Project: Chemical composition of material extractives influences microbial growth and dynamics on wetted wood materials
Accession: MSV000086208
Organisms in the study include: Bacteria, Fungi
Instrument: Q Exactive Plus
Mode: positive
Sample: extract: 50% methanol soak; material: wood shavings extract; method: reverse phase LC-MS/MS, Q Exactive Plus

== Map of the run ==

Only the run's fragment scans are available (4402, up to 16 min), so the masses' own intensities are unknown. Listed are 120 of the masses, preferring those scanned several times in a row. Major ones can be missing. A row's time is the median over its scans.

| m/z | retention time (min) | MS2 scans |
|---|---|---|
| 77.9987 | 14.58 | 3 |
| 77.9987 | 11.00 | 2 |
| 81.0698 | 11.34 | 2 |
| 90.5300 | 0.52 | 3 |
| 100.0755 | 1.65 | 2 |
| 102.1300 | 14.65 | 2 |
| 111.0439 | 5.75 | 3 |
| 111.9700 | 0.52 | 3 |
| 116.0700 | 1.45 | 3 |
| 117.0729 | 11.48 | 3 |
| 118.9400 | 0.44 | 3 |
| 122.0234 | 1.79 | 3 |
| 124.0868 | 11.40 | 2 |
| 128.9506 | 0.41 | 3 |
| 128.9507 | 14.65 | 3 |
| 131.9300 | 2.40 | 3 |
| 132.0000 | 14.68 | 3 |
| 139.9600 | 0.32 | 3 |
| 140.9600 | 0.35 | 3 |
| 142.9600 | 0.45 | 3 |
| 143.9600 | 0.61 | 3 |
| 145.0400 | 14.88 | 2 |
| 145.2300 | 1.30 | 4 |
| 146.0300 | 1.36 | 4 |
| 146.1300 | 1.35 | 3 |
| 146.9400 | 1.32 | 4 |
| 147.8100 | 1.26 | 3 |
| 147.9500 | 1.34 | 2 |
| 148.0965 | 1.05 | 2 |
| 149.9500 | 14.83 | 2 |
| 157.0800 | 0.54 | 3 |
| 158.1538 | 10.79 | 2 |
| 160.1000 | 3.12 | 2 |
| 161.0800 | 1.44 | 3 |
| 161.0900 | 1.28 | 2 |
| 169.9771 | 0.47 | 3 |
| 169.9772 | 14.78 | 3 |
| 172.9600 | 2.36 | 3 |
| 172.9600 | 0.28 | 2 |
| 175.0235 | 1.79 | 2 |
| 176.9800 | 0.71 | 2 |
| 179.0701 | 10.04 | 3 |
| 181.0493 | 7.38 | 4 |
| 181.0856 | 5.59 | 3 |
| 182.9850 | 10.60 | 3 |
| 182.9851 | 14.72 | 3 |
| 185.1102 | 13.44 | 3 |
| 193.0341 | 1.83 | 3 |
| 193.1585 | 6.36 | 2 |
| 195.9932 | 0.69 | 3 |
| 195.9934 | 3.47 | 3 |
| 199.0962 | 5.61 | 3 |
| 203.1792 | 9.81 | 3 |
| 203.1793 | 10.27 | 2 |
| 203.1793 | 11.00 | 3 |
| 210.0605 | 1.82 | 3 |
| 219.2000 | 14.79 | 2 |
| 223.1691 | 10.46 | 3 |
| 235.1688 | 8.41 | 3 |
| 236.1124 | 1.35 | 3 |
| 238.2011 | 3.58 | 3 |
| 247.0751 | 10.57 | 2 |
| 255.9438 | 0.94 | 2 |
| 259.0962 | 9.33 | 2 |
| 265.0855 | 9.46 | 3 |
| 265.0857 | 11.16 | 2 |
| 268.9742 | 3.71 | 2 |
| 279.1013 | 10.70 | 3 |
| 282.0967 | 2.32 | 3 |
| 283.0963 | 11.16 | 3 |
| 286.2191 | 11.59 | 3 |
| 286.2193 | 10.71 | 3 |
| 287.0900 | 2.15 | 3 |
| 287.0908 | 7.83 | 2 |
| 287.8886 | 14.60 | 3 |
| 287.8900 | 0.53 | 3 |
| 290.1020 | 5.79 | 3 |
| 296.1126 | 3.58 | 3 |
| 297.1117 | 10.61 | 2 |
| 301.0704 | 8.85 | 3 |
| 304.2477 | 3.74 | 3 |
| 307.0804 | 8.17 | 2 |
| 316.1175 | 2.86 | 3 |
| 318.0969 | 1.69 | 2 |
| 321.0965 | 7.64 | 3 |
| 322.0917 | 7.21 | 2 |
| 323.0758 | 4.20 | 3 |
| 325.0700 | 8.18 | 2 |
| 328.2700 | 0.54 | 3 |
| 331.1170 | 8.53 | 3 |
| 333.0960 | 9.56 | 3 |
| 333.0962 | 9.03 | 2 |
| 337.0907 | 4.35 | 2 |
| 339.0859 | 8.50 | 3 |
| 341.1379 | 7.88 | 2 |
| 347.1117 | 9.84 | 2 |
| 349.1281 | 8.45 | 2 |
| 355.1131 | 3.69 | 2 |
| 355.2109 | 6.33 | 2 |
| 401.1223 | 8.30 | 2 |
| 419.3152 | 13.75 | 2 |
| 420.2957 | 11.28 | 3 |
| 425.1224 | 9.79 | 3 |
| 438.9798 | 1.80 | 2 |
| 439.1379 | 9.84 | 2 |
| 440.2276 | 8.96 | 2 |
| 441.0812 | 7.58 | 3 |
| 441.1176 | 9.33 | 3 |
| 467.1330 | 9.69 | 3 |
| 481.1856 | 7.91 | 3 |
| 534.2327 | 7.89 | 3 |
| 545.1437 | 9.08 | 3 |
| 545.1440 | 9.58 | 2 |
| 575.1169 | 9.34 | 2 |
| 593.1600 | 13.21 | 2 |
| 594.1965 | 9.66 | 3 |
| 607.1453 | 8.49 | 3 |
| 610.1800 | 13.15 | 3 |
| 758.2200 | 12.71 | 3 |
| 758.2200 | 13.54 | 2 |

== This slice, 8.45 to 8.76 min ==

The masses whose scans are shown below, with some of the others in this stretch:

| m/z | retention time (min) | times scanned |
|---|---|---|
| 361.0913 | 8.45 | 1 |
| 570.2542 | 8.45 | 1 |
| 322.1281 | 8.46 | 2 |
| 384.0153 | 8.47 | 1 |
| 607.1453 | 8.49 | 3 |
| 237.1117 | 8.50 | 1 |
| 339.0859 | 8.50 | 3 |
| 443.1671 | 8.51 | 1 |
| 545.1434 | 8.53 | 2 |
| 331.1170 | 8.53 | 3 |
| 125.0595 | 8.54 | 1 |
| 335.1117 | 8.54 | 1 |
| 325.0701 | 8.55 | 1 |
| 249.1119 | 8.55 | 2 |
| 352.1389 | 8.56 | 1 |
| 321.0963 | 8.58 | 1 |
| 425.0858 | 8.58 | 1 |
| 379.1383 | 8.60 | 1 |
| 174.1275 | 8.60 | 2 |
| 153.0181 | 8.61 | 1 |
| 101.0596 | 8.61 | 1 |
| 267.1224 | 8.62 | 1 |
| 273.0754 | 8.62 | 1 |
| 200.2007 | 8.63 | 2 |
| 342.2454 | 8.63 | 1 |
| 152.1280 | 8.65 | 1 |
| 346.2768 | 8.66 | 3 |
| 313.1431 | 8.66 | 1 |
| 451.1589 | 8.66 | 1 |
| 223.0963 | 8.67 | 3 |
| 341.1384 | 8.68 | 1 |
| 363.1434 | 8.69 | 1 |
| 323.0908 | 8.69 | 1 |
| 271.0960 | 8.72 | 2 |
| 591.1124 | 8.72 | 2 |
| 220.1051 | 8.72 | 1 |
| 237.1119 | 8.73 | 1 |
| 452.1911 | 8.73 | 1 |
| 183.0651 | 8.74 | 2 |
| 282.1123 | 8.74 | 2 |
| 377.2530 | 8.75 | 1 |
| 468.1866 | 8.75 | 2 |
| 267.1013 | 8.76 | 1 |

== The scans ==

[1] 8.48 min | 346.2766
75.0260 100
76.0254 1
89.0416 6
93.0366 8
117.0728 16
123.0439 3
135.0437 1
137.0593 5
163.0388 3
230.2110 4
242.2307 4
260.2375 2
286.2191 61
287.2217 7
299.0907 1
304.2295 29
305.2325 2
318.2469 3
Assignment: Precursor loses C3H6 to 304.2295. Formula candidates: C19H40NO2S+, score 0.77. The first would be C19H39NO2S as [M+H]+. If C19H40NO2S+: assigned ions: 304.2295 C16H34NO2S+, 286.2191 C16H32NOS+, 117.0728 C6H13S+, 93.0366 C3H9OS+, 89.0416 C4H9S+, 75.0260 C3H7S+.

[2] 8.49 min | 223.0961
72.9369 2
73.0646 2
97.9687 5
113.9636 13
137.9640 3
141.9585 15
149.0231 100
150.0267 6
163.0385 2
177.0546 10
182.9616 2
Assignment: Tentatively Diethyl phthalate, CCOC(=O)c1ccccc1C(=O)OCC (C12H14O4, [M+H]+). (p = 0.58).
Chance of each structure for C12H14O4 [M+H]+: 58% Diethyl phthalate, CCOC(=O)c1ccccc1C(=O)OCC; 42% other
Fragment ions: 149.0231: C8H5O3+ (loss of C4H10O); 177.0546: C10H9O3+ (loss of C2H6O)

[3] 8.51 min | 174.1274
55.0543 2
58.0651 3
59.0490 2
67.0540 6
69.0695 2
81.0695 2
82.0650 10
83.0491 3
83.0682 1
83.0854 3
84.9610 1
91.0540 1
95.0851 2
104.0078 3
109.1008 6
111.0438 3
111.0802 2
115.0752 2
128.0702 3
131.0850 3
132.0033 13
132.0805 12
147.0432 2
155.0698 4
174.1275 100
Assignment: Ion formula C12H16N+; adduct and structure open. A better scan would help confirm this. (p = 0.97).
Fragment ions: 55.0543: C4H7+ (loss of C8H9N); 58.0651: C3H8N+ (loss of C9H8); 67.0540: C5H7+ (loss of C7H9N); 69.0695: C5H9+ (loss of C7H7N); 81.0695: C6H9+ (loss of C6H7N); 82.0650: C5H8N+ (loss of C7H8); 83.0854: C6H11+ (loss of C6H5N); 91.0540: C7H7+ (loss of C5H9N); 95.0851: C7H11+ (loss of C5H5N); 109.1008: C8H13+ (loss of C4H3N); 131.0850: C10H11+ (loss of C2H5N); 132.0805: C9H10N+ (loss of C3H6); 174.1275: C12H16N+ (precursor)

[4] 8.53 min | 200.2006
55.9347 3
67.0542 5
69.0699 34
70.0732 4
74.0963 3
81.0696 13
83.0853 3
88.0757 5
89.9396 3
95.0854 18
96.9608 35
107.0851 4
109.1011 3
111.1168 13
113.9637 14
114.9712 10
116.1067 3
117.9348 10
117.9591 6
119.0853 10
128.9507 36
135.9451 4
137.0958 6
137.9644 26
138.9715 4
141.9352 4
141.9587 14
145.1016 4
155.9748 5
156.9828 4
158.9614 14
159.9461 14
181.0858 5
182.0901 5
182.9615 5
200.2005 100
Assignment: Ion formula C12H26NO+; adduct and structure open. A better scan would help confirm this.

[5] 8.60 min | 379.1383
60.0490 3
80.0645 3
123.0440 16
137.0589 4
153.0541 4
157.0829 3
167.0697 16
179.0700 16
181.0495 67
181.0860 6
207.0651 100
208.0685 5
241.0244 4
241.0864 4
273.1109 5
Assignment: Ion C19H23O8+, likely [M+H]+ of C19H22O8; structure open. (p = 0.93).
Chance of each structure for C19H22O8 [M+H]+: 18% COc1cc(C(=O)C(CO)c2cc(OC)c(O)c(OC)c2)cc(OC)c1O; 7% COc1cc(C(=O)C(CO)Oc2c(OC)cccc2OC)cc(OC)c1O; 75% other
Fragment ions: 123.0440: C7H7O2+; 167.0697: C9H11O3+; 179.0700: C10H11O3+; 181.0495: C9H9O4+ (loss of C10H14O4); 181.0860: C10H13O3+ (loss of C9H10O5); 207.0651: C11H11O4+ (loss of C8H12O4); 241.0864: C15H13O3+ (loss of C4H10O5); 273.1109: C16H17O4+ (loss of C3H6O4)

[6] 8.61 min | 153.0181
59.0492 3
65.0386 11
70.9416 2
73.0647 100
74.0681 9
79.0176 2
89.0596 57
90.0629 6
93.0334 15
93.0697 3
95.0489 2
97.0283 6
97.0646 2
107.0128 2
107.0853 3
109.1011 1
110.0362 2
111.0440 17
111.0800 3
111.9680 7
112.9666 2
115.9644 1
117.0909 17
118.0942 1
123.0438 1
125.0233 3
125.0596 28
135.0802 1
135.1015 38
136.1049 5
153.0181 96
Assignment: Tentative composition C7H5O4+. Some main peaks are unassigned, so the spectrum may be mixed.

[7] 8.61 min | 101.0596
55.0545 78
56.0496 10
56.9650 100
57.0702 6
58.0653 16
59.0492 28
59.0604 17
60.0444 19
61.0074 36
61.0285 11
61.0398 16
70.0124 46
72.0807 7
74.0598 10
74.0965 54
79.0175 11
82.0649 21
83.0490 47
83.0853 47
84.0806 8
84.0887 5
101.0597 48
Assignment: Ion formula C5H9O2+; adduct and structure open. May be an in-source fragment.

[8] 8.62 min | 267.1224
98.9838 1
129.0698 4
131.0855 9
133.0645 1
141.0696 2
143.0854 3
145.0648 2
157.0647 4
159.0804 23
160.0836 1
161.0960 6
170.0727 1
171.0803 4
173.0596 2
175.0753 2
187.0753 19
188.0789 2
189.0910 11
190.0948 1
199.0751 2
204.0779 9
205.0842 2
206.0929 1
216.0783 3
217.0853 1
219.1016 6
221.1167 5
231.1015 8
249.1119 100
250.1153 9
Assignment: Ion C14H19O5+, likely [M+H]+ of C14H18O5; structure open. (p = 0.94).
Fragment ions: 129.0698: C10H9+ (loss of C4H10O5); 131.0855: C10H11+ (loss of C4H8O5); 159.0804: C11H11O+ (loss of C3H8O4); 161.0960: C11H13O+ (loss of C3H6O4); 187.0753: C12H11O2+; 189.0910: C12H13O2+ (loss of C2H6O3); 219.1016: C13H15O3+ (loss of CH4O2); 221.1167: C13H17O3+ (loss of CH2O2); 231.1015: C14H15O3+ (loss of 2 H2O); 249.1119: C14H17O4+ (loss of H2O)

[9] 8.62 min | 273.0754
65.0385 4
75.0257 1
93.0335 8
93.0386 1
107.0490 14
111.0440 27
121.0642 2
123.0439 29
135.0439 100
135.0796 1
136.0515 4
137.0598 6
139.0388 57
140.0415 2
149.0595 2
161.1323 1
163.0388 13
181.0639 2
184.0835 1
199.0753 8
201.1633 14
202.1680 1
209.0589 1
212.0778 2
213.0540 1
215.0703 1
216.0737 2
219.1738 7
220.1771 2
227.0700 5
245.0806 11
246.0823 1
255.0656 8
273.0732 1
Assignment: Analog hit: Dihydrodaidzein | O=C1c2ccc(O)cc2OCC1c1ccc(O)cc1 | [M+H]+ | delta +15.9949 | +O. Formula C15H12O5, [M+H]+. Treat the relationship as a lead only.
Fragment ions: 93.0335: C6H5O+ (loss of C9H8O4); 107.0490: C7H7O+ (loss of C8H6O4); 111.0440: C6H7O2+ (loss of C9H6O3); 121.0642: C8H9O+ (loss of C7H4O4); 123.0439: C7H7O2+ (loss of C8H6O3); 135.0439: C8H7O2+ (loss of C7H6O3); 137.0598: C8H9O2+ (loss of C7H4O3); 139.0388: C7H7O3+ (loss of C8H6O2); 163.0388: C9H7O3+ (loss of C6H6O2); 181.0639: C13H9O+ (loss of C2H4O4); 199.0753: C13H11O2+ (loss of C2H2O3); 213.0540: C13H9O3+ (loss of C2H4O2); 215.0703: C13H11O3+ (loss of C2H2O2); 227.0700: C14H11O3+ (loss of CH2O2); 245.0806: C14H13O4+ (loss of CO); 255.0656: C15H11O4+ (loss of H2O); 273.0732: C15H13O5+ (precursor)

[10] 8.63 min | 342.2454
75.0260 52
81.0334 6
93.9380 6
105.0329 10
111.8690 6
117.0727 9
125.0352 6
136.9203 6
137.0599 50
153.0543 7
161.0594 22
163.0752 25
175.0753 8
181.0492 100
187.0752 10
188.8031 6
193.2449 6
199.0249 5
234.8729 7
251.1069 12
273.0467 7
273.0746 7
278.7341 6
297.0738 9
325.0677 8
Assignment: Small ions: 137.0599 C8H9O2+, 81.0334 C5H5O+.

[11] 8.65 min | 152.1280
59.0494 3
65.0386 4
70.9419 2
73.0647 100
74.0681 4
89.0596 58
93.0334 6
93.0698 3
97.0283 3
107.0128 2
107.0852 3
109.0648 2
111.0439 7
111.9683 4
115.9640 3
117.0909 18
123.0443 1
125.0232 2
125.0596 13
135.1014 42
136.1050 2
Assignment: Ion C6H18NO3+, likely [M+NH4]+ of C6H14O3; structure open. (p = 0.99).
Chance of each structure for C6H14O3 [M+NH4]+: 63% 2-(2-Ethoxyethoxy)ethanol, CCOCCOCCO; 37% other
Fragment ions: 65.0386: C5H5+; 73.0647: C4H9O+; 89.0596: C4H9O2+; 117.0909: C6H13O2+ (loss of H2O + NH3); 135.1014: C6H15O3+ (loss of NH3)

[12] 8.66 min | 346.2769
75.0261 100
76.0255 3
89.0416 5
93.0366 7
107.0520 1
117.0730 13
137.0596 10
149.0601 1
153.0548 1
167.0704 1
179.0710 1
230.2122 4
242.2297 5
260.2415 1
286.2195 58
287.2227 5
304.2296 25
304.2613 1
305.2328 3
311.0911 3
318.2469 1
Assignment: Precursor loses C3H6 to 304.2296. Formula candidates: C19H40NO2S+, score 0.68. The first would be C19H39NO2S as [M+H]+. If C19H40NO2S+: fragment formulas: 304.2296 C16H34NO2S+, 286.2195 C16H32NOS+, 117.0730 C6H13S+, 93.0366 C3H9OS+, 89.0416 C4H9S+, 75.0261 C3H7S+.

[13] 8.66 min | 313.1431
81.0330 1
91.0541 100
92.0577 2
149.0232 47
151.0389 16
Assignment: [M+H]+ of C19H20O4: Benzyl butyl phthalate, CCCCOC(=O)c1ccccc1C(=O)OCc1ccccc1, or an isomer much like it. (p = 0.97). Likely class: Benzene and substituted derivatives.
Chance of each structure for C19H20O4 [M+H]+: 48% Benzyl butyl phthalate, CCCCOC(=O)c1ccccc1C(=O)OCc1ccccc1; 52% other
Fragment ions: 91.0541: C7H7+; 149.0232: C8H5O3+ (loss of C11H16O); 151.0389: C8H7O3+ (loss of C11H14O)

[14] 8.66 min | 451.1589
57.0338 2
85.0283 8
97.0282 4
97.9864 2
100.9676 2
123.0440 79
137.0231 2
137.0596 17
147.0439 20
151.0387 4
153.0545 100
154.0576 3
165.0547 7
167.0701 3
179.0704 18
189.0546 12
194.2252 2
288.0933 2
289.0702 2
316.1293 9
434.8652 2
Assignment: Tentative composition C22H27O10+. (p = 0.80).
Fragment ions: 85.0283: C4H5O2+; 123.0440: C7H7O2+; 137.0596: C8H9O2+; 147.0439: C9H7O2+; 153.0545: C8H9O3+; 165.0547: C9H9O3+; 179.0704: C10H11O3+; 189.0546: C11H9O3+

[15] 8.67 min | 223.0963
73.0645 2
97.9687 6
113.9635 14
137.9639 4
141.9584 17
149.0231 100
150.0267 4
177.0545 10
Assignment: Tentatively Diethyl phthalate, CCOC(=O)c1ccccc1C(=O)OCC (C12H14O4, [M+H]+). (p = 0.58).
Chance of each structure for C12H14O4 [M+H]+: 58% Diethyl phthalate, CCOC(=O)c1ccccc1C(=O)OCC; 42% other
Fragment ions: 149.0231: C8H5O3+ (loss of C4H10O); 177.0545: C10H9O3+ (loss of C2H6O)

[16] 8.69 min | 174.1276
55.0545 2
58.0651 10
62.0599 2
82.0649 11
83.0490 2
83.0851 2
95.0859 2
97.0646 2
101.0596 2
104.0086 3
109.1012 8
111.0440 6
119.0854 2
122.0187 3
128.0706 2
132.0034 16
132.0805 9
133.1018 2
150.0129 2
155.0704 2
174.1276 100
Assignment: Tentative composition C12H16N+. The call may need more than this one scan. (p = 0.83).
Fragment ions: 55.0545: C4H7+ (loss of C8H9N); 58.0651: C3H8N+ (loss of C9H8); 82.0649: C5H8N+ (loss of C7H8); 83.0851: C6H11+ (loss of C6H5N); 95.0859: C7H11+ (loss of C5H5N); 109.1012: C8H13+ (loss of C4H3N); 119.0854: C9H11+ (loss of C3H5N); 132.0805: C9H10N+ (loss of C3H6); 133.1018: C10H13+ (loss of C2H3N); 174.1276: C12H16N+ (precursor)

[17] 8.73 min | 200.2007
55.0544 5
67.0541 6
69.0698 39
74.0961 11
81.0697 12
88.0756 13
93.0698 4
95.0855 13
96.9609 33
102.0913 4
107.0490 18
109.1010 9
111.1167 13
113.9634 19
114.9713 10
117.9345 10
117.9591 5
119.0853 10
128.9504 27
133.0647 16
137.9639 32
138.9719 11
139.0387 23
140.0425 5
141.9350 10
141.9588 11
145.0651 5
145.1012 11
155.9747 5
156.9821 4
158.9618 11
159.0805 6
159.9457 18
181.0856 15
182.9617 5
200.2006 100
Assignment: Ion formula C12H26NO+; adduct and structure open. A better scan would help confirm this. Some main peaks are unassigned, so the spectrum may be mixed.

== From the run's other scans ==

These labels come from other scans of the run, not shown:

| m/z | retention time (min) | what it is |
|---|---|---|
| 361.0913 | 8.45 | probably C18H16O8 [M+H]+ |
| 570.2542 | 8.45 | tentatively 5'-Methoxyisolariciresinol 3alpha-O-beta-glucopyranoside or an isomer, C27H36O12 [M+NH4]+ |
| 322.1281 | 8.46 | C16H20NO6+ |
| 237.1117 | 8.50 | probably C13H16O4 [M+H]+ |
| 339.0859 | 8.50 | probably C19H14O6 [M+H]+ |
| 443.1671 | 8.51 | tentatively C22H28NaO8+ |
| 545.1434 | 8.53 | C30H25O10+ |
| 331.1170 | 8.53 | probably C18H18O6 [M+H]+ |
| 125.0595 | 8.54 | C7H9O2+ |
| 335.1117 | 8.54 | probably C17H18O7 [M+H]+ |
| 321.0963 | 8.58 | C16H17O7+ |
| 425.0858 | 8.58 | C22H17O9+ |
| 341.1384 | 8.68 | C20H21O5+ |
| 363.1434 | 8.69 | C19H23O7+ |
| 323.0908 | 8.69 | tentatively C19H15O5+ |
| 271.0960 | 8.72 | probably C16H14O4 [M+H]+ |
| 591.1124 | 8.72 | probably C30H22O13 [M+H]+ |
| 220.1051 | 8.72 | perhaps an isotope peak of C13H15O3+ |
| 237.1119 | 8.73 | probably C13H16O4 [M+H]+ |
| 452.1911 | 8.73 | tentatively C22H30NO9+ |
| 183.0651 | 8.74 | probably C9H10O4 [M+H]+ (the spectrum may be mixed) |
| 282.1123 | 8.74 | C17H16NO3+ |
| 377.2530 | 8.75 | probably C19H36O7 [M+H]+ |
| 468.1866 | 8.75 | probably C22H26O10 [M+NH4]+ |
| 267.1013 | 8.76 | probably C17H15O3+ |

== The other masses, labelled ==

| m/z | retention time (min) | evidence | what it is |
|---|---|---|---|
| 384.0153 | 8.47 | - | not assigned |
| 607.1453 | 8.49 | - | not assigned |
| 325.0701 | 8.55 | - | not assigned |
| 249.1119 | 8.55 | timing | probably [M+H-H2O]+ of the molecule that gives 267.1224 (C14H18O5) |
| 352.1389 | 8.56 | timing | probably [M+NH4]+ of the molecule that gives 335.1117 (C17H18O7) |
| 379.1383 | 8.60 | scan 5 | probably C19H22O8 [M+H]+ |
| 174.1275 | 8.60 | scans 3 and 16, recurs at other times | probably C12H16N+ (perhaps background, or a peak's tail) |
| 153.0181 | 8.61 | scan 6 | tentatively C7H5O4+ (the spectrum may be mixed) |
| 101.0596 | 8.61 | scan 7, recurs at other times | probably C5H9O2+ (perhaps background, or a peak's tail) |
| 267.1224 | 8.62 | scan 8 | probably C14H18O5 [M+H]+ |
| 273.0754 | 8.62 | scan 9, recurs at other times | probably C15H12O5 [M+H]+ (perhaps background, or a peak's tail) |
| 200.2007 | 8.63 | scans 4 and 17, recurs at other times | probably C12H26NO+ (perhaps background, or a peak's tail) |
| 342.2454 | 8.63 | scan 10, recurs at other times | not assigned (perhaps background, or a peak's tail) |
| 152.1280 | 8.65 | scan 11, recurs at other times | probably C6H14O3 [M+NH4]+ (perhaps background, or a peak's tail) |
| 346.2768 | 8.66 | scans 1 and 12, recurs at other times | not assigned (perhaps background, or a peak's tail) |
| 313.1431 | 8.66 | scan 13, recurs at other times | Benzyl butyl phthalate or an isomer, C19H20O4 [M+H]+, usually a lab contaminant (perhaps background, or a peak's tail) |
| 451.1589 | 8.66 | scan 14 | tentatively C22H27O10+ |
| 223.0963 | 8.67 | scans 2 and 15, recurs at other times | tentatively Diethyl phthalate, C12H14O4 [M+H]+, usually a lab contaminant (perhaps background, or a peak's tail) |

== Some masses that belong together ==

- At 8.54 min, 2 masses probably come from one molecule, C17H18O7: 335.1117 [M+H]+ and 352.1389 [M+NH4]+.
- At 8.62 min, 2 masses probably come from one molecule, C14H18O5: 267.1224 [M+H]+ and 249.1119 [M+H-H2O]+.